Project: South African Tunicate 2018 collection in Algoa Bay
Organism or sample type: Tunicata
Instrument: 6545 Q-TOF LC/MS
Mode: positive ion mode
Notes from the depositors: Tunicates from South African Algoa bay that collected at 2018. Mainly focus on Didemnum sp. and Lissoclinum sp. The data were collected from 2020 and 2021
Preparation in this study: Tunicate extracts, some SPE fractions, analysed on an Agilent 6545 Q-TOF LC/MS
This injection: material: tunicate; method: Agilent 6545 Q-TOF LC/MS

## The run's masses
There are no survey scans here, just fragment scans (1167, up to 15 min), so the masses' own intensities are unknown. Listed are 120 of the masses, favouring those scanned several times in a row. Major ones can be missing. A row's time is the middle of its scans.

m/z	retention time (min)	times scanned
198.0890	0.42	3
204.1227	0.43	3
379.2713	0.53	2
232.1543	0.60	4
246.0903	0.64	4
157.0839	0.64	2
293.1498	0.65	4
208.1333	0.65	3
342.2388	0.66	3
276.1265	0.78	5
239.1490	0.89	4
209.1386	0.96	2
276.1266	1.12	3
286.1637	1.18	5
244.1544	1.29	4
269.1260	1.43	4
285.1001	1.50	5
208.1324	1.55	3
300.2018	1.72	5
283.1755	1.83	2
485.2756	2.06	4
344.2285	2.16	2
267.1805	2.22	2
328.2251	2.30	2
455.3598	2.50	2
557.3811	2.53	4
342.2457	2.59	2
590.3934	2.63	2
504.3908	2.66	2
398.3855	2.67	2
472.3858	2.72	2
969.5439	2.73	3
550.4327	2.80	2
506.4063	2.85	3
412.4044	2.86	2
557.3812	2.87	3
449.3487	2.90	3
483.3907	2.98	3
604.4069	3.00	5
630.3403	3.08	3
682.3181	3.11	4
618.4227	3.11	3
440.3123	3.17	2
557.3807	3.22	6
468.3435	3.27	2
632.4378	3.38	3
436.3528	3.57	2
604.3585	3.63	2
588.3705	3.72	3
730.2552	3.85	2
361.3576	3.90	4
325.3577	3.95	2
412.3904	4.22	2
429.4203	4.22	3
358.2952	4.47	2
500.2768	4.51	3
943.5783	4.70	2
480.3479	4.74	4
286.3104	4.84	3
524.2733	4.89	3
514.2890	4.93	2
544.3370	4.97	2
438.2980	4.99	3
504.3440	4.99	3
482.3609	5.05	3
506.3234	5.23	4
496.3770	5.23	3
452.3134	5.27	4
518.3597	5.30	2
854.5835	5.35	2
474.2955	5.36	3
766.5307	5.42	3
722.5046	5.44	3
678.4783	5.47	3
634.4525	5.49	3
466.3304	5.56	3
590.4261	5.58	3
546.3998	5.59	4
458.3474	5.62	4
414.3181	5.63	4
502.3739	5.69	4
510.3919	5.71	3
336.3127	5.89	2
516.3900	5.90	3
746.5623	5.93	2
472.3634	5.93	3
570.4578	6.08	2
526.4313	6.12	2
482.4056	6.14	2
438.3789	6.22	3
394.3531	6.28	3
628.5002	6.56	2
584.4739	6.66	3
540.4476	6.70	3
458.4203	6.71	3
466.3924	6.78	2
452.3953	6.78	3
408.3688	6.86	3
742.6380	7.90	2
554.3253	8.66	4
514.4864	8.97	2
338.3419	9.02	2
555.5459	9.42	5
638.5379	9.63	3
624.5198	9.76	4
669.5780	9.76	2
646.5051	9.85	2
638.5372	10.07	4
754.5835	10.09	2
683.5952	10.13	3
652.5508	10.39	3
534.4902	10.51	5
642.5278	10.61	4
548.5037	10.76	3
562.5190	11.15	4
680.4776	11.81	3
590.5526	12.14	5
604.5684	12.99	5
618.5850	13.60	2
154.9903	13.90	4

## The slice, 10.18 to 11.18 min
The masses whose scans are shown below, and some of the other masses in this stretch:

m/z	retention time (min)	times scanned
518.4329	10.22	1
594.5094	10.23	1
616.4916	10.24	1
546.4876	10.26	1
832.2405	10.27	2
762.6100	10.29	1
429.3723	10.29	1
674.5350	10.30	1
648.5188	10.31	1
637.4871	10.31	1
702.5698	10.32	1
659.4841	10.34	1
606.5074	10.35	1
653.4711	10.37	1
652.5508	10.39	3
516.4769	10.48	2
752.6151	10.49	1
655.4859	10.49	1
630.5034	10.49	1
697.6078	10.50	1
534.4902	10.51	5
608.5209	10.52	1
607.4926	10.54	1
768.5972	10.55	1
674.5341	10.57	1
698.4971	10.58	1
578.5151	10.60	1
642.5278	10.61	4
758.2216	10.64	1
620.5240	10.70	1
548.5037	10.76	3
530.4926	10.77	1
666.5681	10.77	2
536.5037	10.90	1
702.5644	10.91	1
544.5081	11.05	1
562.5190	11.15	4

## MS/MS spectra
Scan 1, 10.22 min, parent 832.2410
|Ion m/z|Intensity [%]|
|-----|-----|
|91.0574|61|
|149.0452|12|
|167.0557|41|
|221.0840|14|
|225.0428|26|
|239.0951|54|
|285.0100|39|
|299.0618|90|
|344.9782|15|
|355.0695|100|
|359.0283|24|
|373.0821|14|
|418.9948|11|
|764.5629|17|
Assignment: Reads as siloxane background ion.

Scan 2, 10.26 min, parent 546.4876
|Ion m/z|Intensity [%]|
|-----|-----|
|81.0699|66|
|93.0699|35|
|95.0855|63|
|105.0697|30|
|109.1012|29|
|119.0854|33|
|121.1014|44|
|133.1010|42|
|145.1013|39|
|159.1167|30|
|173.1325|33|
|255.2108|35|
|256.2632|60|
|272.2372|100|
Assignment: Best ion formula, uncertain: C35H64NO3+.
Assigned peaks:
81.0699 C6H9+
93.0699 C7H9+
95.0855 C7H11+
105.0697 C8H9+
109.1012 C8H13+
119.0854 C9H11+
121.1014 C9H13+
133.1010 C10H13+
145.1013 C11H13+
159.1167 C12H15+
173.1325 C13H17+
255.2108 C19H27+
256.2632 C16H34NO+
272.2372 C19H30N+
Possible structures for C35H63NO3 [M+H]+ (probability):
CCCCCCCCCCCCCCCC(=O)NC(CO)(CO)CCc1ccc(CCCCCCCC)cc1 14%
none of these 86%

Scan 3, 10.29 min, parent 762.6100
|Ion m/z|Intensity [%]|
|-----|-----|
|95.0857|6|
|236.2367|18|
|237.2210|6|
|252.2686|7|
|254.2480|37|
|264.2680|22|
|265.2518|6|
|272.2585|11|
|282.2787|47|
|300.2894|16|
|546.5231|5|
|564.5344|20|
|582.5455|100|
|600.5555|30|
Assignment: Likely formula C42H83NO10 ([M+H]+, ion C42H84NO10+). Likely class: Sphingolipids.
Assigned peaks:
95.0857 C7H11+
236.2367 C16H30N+
237.2210 C16H29O+
252.2686 C17H34N+
254.2480 C16H32NO+
264.2680 C18H34N+
265.2518 C18H33O+
272.2585 C16H34NO2+
282.2787 C18H36NO+
300.2894 C18H38NO2+
564.5344 C36H70NO3+
582.5455 C36H72NO4+
600.5555 C36H74NO5+

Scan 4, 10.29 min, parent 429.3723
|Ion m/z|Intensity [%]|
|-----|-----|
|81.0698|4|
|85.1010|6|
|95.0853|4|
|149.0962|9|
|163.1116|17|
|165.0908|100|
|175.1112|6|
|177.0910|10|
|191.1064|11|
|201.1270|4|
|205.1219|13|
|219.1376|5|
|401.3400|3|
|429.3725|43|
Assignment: The ion is C29H49O2+. Likely class: Prenol lipids.
Assigned peaks:
85.1010 C6H13+
149.0962 C10H13O+
163.1116 C11H15O+
165.0908 C10H13O2+
175.1112 C12H15O+
177.0910 C11H13O2+
191.1064 C12H15O2+
205.1219 C13H17O2+
219.1376 C14H19O2+
429.3725 C29H49O2+ (precursor)

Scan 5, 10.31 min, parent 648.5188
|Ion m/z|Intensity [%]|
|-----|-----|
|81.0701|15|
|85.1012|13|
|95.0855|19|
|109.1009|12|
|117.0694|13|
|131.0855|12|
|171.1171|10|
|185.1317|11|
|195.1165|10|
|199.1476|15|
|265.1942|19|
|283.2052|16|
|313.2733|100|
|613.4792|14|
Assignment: Likely formula C39H66O6 ([M+NH4]+, ion C39H70NO6+). Likely class: Glycerolipids.
Assigned peaks:
81.0701 C6H9+
85.1012 C6H13+
95.0855 C7H11+
109.1009 C8H13+
117.0694 C9H9+
131.0855 C10H11+
171.1171 C13H15+
185.1317 C14H17+
195.1165 C15H15+
199.1476 C15H19+
265.1942 C20H25+
283.2052 C20H27O+
313.2733 C19H37O3+
613.4792 C39H65O5+ (loss of H2O + NH3)

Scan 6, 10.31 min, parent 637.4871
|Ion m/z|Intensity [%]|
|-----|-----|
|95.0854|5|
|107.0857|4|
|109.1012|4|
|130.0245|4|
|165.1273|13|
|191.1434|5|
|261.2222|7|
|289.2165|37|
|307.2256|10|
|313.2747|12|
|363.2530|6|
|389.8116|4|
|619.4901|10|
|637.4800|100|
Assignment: Small ions: 109.1012 C8H13+, 107.0857 C8H11+, 95.0854 C7H11+. No formula scored well. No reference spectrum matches.

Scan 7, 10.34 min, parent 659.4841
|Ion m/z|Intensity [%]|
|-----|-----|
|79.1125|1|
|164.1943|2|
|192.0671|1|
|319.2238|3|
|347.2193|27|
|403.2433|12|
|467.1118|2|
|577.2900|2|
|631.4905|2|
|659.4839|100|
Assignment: Tentative formulas, best first: C38H68NaO7+, score 0.13. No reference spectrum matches.

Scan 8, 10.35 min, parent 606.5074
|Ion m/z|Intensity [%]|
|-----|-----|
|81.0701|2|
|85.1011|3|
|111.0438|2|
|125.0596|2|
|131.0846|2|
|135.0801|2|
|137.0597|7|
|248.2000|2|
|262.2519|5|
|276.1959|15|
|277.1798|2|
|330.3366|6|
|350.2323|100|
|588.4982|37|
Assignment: The ion is C37H68NO5+.
Assigned peaks:
137.0597 C8H9O2+
262.2519 C18H32N+
276.1959 C17H26NO2+
330.3366 C20H44NO2+
350.2323 C20H32NO4+
588.4982 C37H66NO4+ (loss of H2O)

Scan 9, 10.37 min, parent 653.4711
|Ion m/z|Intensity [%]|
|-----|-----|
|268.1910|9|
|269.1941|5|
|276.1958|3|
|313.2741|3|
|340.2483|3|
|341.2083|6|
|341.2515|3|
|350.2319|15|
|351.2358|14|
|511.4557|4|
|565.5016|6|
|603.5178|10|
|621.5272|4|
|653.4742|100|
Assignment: Best ion formula, uncertain: C39H66NaO6+. Another ion of the same compound would help confirm this.

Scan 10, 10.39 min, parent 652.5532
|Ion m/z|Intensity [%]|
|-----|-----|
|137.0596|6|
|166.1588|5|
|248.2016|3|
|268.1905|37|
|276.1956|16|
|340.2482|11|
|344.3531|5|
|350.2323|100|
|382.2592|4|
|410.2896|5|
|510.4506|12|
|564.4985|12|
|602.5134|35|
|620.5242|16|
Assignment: Likely formula C39H73NO6 ([M+H]+, ion C39H74NO6+).
Assigned peaks:
137.0596 C8H9O2+
166.1588 C11H20N+
268.1905 C15H26NO3+
276.1956 C17H26NO2+
340.2482 C19H34NO4+
344.3531 C21H46NO2+
350.2323 C20H32NO4+
410.2896 C23H40NO5+
510.4506 C31H60NO4+
564.4985 C35H66NO4+ (loss of C4H8O2)
602.5134 C38H68NO4+
620.5242 C38H70NO5+ (loss of CH4O)

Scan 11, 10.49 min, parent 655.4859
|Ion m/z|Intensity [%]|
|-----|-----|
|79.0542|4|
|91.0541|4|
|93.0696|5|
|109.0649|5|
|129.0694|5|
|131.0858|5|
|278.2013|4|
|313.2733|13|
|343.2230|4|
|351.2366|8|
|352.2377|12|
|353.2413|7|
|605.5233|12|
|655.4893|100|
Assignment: Small ions: 131.0858 C10H11+, 129.0694 C10H9+, 109.0649 C7H9O+, 93.0696 C7H9+, 91.0541 C7H7+, 79.0542 C6H7+. No formula scored well. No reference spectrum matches.

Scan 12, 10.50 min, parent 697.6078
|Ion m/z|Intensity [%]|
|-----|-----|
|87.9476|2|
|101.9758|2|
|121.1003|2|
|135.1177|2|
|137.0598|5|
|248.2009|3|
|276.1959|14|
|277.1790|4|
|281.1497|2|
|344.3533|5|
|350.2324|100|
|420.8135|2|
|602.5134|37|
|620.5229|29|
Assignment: Tentative formulas, best first: C41H81N2O6+, score 0.69. Under C41H81N2O6+: fragment formulas: 620.5229 C38H70NO5+, 602.5134 C38H68NO4+, 350.2324 C20H32NO4+, 344.3533 C21H46NO2+, 276.1959 C17H26NO2+, 137.0598 C8H9O2+. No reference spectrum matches.

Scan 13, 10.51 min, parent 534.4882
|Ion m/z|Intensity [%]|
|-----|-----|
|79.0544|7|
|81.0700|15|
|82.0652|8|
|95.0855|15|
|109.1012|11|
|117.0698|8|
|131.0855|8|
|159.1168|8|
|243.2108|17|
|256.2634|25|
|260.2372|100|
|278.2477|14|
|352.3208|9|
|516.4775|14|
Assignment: A weak lead: Cer 34:3;O2, C34H63NO3, [M+H]+.
Assigned peaks:
79.0544 C6H7+
81.0700 C6H9+
82.0652 C5H8N+
95.0855 C7H11+
109.1012 C8H13+
117.0698 C9H9+
131.0855 C10H11+
159.1168 C12H15+
243.2108 C18H27+
256.2634 C16H34NO+
260.2372 C18H30N+
278.2477 C18H32NO+
352.3208 C22H42NO2+
516.4775 C34H62NO2+ (loss of H2O)

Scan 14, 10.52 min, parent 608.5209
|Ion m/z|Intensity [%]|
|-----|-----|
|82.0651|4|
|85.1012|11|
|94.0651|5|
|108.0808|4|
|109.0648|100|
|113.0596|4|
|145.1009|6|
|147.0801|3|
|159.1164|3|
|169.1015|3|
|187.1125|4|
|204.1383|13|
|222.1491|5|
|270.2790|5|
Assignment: Small ions: 145.1009 C11H13+, 109.0648 C7H9O+, 94.0651 C6H8N+, 85.1012 C6H13+. No formula scored well. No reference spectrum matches.

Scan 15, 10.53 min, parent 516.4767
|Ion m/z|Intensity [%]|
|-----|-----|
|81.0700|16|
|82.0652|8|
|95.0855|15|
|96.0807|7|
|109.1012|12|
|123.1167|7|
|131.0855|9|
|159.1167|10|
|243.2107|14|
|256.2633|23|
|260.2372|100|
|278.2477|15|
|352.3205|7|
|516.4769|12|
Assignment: Probably Cer 34:3;O2, C34H63NO3, as [M+H-H2O]+.
Assigned peaks:
81.0700 C6H9+
82.0652 C5H8N+
95.0855 C7H11+
96.0807 C6H10N+
109.1012 C8H13+
123.1167 C9H15+
131.0855 C10H11+
159.1167 C12H15+
243.2107 C18H27+
256.2633 C16H34NO+
260.2372 C18H30N+
278.2477 C18H32NO+
352.3205 C22H42NO2+
516.4769 C34H62NO2+ (precursor)

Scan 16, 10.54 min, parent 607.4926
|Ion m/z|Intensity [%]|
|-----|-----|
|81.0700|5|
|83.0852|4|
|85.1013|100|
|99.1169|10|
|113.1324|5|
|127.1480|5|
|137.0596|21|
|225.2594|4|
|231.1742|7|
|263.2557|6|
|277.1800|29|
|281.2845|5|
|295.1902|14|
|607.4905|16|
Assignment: Best ion formula, uncertain: C37H67O6+.
Assigned peaks:
81.0700 C6H9+
83.0852 C6H11+
85.1013 C6H13+
99.1169 C7H15+
113.1324 C8H17+
127.1480 C9H19+
137.0596 C8H9O2+
231.1742 C16H23O+
277.1800 C17H25O3+
281.2845 C19H37O+
295.1902 C17H27O4+
607.4905 C37H67O6+ (precursor)

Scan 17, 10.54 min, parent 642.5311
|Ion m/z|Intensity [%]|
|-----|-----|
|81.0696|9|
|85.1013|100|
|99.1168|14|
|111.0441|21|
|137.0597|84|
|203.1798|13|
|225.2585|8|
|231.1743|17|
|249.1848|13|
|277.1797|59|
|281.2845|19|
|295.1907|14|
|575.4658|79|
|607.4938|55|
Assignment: Likely formula C37H68O7 ([M+NH4]+, ion C37H72NO7+).
Assigned peaks:
81.0696 C6H9+
85.1013 C6H13+
99.1168 C7H15+
111.0441 C6H7O2+
137.0597 C8H9O2+
203.1798 C15H23+
225.2585 C16H33+
231.1743 C16H23O+
249.1848 C16H25O2+
277.1797 C17H25O3+
281.2845 C19H37O+
295.1907 C17H27O4+
575.4658 C36H63O5+
607.4938 C37H67O6+ (loss of H2O + NH3)

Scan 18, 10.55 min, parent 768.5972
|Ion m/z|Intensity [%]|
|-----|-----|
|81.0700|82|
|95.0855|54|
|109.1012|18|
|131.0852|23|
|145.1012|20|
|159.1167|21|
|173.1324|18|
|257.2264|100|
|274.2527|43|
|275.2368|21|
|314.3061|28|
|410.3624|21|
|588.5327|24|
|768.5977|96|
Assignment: Precursor loses C6H12O6 to 588.5327. Small ions: 173.1324 C13H17+, 159.1167 C12H15+, 145.1012 C11H13+, 131.0852 C10H11+, 109.1012 C8H13+, 95.0855 C7H11+, 81.0700 C6H9+. No formula scored well. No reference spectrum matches.

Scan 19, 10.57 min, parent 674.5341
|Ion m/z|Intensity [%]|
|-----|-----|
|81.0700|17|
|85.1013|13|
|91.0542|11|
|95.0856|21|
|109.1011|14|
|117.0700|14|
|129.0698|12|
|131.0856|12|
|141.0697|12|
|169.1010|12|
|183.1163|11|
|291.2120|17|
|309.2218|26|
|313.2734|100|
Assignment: Best ion formula, uncertain: C41H72NO6+.
Assigned peaks:
81.0700 C6H9+
85.1013 C6H13+
91.0542 C7H7+
95.0856 C7H11+
109.1011 C8H13+
117.0700 C9H9+
129.0698 C10H9+
131.0856 C10H11+
141.0697 C11H9+
169.1010 C13H13+
183.1163 C14H15+
291.2120 C22H27+
309.2218 C22H29O+
313.2734 C19H37O3+

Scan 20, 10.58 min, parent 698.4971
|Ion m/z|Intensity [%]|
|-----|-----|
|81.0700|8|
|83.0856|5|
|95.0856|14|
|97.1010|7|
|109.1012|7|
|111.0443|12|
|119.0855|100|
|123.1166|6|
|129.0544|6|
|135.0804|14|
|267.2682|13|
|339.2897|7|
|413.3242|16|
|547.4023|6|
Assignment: Best ion formula, uncertain: C42H68NO7+.
Assigned peaks:
81.0700 C6H9+
83.0856 C6H11+
95.0856 C7H11+
97.1010 C7H13+
109.1012 C8H13+
111.0443 C6H7O2+
119.0855 C9H11+
123.1166 C9H15+
129.0544 C6H9O3+
135.0804 C9H11O+
267.2682 C18H35O+
339.2897 C21H39O3+
413.3242 C24H45O5+
Possible structures for C42H64O7 [M+NH4]+ (probability):
CCCCCCCCCCCCCCCCCC(=O)OCC(O)C1OC(c2ccc(C)c(C)c2)OC2COC(c3ccc(C)c(C)c3)OC21 33%
none of these 67%

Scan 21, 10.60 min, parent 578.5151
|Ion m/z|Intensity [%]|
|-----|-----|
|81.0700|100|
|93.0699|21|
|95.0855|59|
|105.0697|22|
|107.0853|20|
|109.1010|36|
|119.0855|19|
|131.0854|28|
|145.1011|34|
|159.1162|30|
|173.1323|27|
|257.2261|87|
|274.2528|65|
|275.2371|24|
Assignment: Precursor ion composition C36H68NO4+; no structure assigned.
Assigned peaks:
81.0700 C6H9+
93.0699 C7H9+
95.0855 C7H11+
105.0697 C8H9+
107.0853 C8H11+
109.1010 C8H13+
119.0855 C9H11+
131.0854 C10H11+
145.1011 C11H13+
159.1162 C12H15+
173.1323 C13H17+
257.2261 C19H29+
274.2528 C19H32N+
275.2371 C19H31O+

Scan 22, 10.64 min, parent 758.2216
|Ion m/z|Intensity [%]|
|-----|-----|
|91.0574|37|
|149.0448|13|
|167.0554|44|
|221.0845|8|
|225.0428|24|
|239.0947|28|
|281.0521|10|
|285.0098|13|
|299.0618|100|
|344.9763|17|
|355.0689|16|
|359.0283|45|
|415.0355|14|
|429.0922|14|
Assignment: Reads as siloxane background ion.

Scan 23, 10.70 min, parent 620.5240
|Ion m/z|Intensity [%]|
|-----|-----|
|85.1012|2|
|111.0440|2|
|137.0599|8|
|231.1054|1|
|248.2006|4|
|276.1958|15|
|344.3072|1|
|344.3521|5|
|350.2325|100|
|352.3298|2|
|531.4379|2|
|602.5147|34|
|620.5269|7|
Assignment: Likely formula C38H69NO5 ([M+H]+, ion C38H70NO5+).
Assigned peaks:
137.0599 C8H9O2+
276.1958 C17H26NO2+
344.3521 C21H46NO2+
350.2325 C20H32NO4+
602.5147 C38H68NO4+ (loss of H2O)
620.5269 C38H70NO5+ (precursor)

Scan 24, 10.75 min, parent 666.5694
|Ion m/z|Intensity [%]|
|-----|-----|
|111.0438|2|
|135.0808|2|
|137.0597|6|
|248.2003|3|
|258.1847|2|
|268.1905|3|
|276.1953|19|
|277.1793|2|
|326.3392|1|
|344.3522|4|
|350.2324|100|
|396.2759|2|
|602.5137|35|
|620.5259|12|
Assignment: Best ion formula, uncertain: C40H76NO6+. This scan alone may not settle the call.
Assigned peaks:
137.0597 C8H9O2+
276.1953 C17H26NO2+
344.3522 C21H46NO2+
350.2324 C20H32NO4+
602.5137 C38H68NO4+
620.5259 C38H70NO5+ (loss of C2H6O)

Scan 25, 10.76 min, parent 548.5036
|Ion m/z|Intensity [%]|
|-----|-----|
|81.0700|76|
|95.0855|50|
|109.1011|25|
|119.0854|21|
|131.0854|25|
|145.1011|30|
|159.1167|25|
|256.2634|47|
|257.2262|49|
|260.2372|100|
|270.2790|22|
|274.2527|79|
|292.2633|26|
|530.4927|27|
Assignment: A weak lead: Cer 35:3;O2, C35H65NO3, [M+H]+.
Assigned peaks:
81.0700 C6H9+
95.0855 C7H11+
109.1011 C8H13+
119.0854 C9H11+
131.0854 C10H11+
145.1011 C11H13+
159.1167 C12H15+
256.2634 C16H34NO+
257.2262 C19H29+
260.2372 C18H30N+
270.2790 C17H36NO+
274.2527 C19H32N+
292.2633 C19H34NO+
530.4927 C35H64NO2+ (loss of H2O)

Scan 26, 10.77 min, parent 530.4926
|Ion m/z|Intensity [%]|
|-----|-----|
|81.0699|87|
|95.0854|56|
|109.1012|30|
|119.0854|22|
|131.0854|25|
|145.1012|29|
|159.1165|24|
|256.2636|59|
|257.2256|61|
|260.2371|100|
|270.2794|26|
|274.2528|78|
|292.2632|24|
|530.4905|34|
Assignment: Elutes with scan 25, and together they fit one molecule, C35H65NO3, as [M+H]+ there and [M+H-H2O]+ here. That would make the ion C35H64NO2+.
Assigned peaks:
81.0699 C6H9+
95.0854 C7H11+
109.1012 C8H13+
119.0854 C9H11+
131.0854 C10H11+
145.1012 C11H13+
159.1165 C12H15+
256.2636 C16H34NO+
257.2256 C19H29+
260.2371 C18H30N+
270.2794 C17H36NO+
274.2528 C19H32N+
292.2632 C19H34NO+
530.4905 C35H64NO2+ (precursor)

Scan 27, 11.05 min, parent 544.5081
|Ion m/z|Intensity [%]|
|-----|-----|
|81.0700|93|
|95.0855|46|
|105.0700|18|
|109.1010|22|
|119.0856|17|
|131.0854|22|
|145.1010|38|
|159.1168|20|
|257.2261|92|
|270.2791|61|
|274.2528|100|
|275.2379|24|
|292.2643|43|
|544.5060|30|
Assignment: Best ion formula, uncertain: C36H66NO2+.
Assigned peaks:
81.0700 C6H9+
95.0855 C7H11+
105.0700 C8H9+
109.1010 C8H13+
119.0856 C9H11+
131.0854 C10H11+
145.1010 C11H13+
159.1168 C12H15+
257.2261 C19H29+
270.2791 C17H36NO+
274.2528 C19H32N+
275.2379 C19H31O+
292.2643 C19H34NO+
544.5060 C36H66NO2+ (precursor)

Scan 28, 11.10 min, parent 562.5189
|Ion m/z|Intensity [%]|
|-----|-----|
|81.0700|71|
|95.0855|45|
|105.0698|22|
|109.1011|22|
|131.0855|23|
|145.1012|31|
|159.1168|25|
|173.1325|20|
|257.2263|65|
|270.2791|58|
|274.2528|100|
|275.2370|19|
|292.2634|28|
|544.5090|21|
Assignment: Lipid Cer 36:3;O2 (C36H67NO3, [M+H]+); chains and positions are not fixed.
Assigned peaks:
81.0700 C6H9+
95.0855 C7H11+
105.0698 C8H9+
109.1011 C8H13+
131.0855 C10H11+
145.1012 C11H13+
159.1168 C12H15+
173.1325 C13H17+
257.2263 C19H29+
270.2791 C17H36NO+
274.2528 C19H32N+
275.2370 C19H31O+
292.2634 C19H34NO+
544.5090 C36H66NO2+ (loss of H2O)

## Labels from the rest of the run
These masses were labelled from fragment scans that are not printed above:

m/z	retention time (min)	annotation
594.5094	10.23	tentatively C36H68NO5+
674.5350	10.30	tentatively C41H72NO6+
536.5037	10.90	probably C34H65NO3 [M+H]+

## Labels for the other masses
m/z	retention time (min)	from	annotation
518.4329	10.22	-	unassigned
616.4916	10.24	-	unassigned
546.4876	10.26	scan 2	tentatively C35H64NO3+
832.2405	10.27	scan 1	probably a siloxane background ion
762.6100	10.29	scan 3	probably C42H83NO10 [M+H]+
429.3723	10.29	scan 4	C29H49O2+
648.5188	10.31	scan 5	probably C39H66O6 [M+NH4]+
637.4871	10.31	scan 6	unassigned
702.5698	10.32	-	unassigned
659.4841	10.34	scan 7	unassigned
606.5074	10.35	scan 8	C37H68NO5+
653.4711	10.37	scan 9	tentatively C39H66NaO6+
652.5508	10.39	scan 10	probably C39H73NO6 [M+H]+
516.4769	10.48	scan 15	likely Cer 34:3;O2, C34H63NO3 [M+H-H2O]+
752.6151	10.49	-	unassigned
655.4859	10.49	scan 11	unassigned
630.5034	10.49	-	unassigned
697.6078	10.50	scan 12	unassigned
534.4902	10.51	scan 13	tentatively Cer 34:3;O2, C34H63NO3 [M+H]+
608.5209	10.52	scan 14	unassigned
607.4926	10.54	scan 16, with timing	probably [M+H-H2O]+ of the molecule that gives 642.5278 (C37H68O7)
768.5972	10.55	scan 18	unassigned
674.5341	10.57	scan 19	tentatively C41H72NO6+
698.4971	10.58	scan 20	tentatively C42H68NO7+
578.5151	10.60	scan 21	C36H68NO4+
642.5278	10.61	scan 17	probably C37H68O7 [M+NH4]+
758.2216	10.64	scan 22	probably a siloxane background ion
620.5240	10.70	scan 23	probably C38H69NO5 [M+H]+
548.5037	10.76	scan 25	tentatively Cer 35:3;O2, C35H65NO3 [M+H]+
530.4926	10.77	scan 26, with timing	probably [M+H-H2O]+ of the molecule that gives 548.5037 (tentatively Cer 35:3;O2)
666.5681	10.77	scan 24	tentatively C40H76NO6+
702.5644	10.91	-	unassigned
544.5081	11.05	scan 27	tentatively C36H66NO2+
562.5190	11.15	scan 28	Cer 36:3;O2, C36H67NO3 [M+H]+

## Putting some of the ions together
- At 10.61 min, 2 masses probably come from one molecule, C37H68O7: 642.5278 [M+NH4]+ and 607.4926 [M+H-H2O]+.
- At 10.76 min, 2 masses probably come from one molecule, tentatively Cer 35:3;O2 (C35H65NO3): 548.5037 [M+H]+ and 530.4926 [M+H-H2O]+.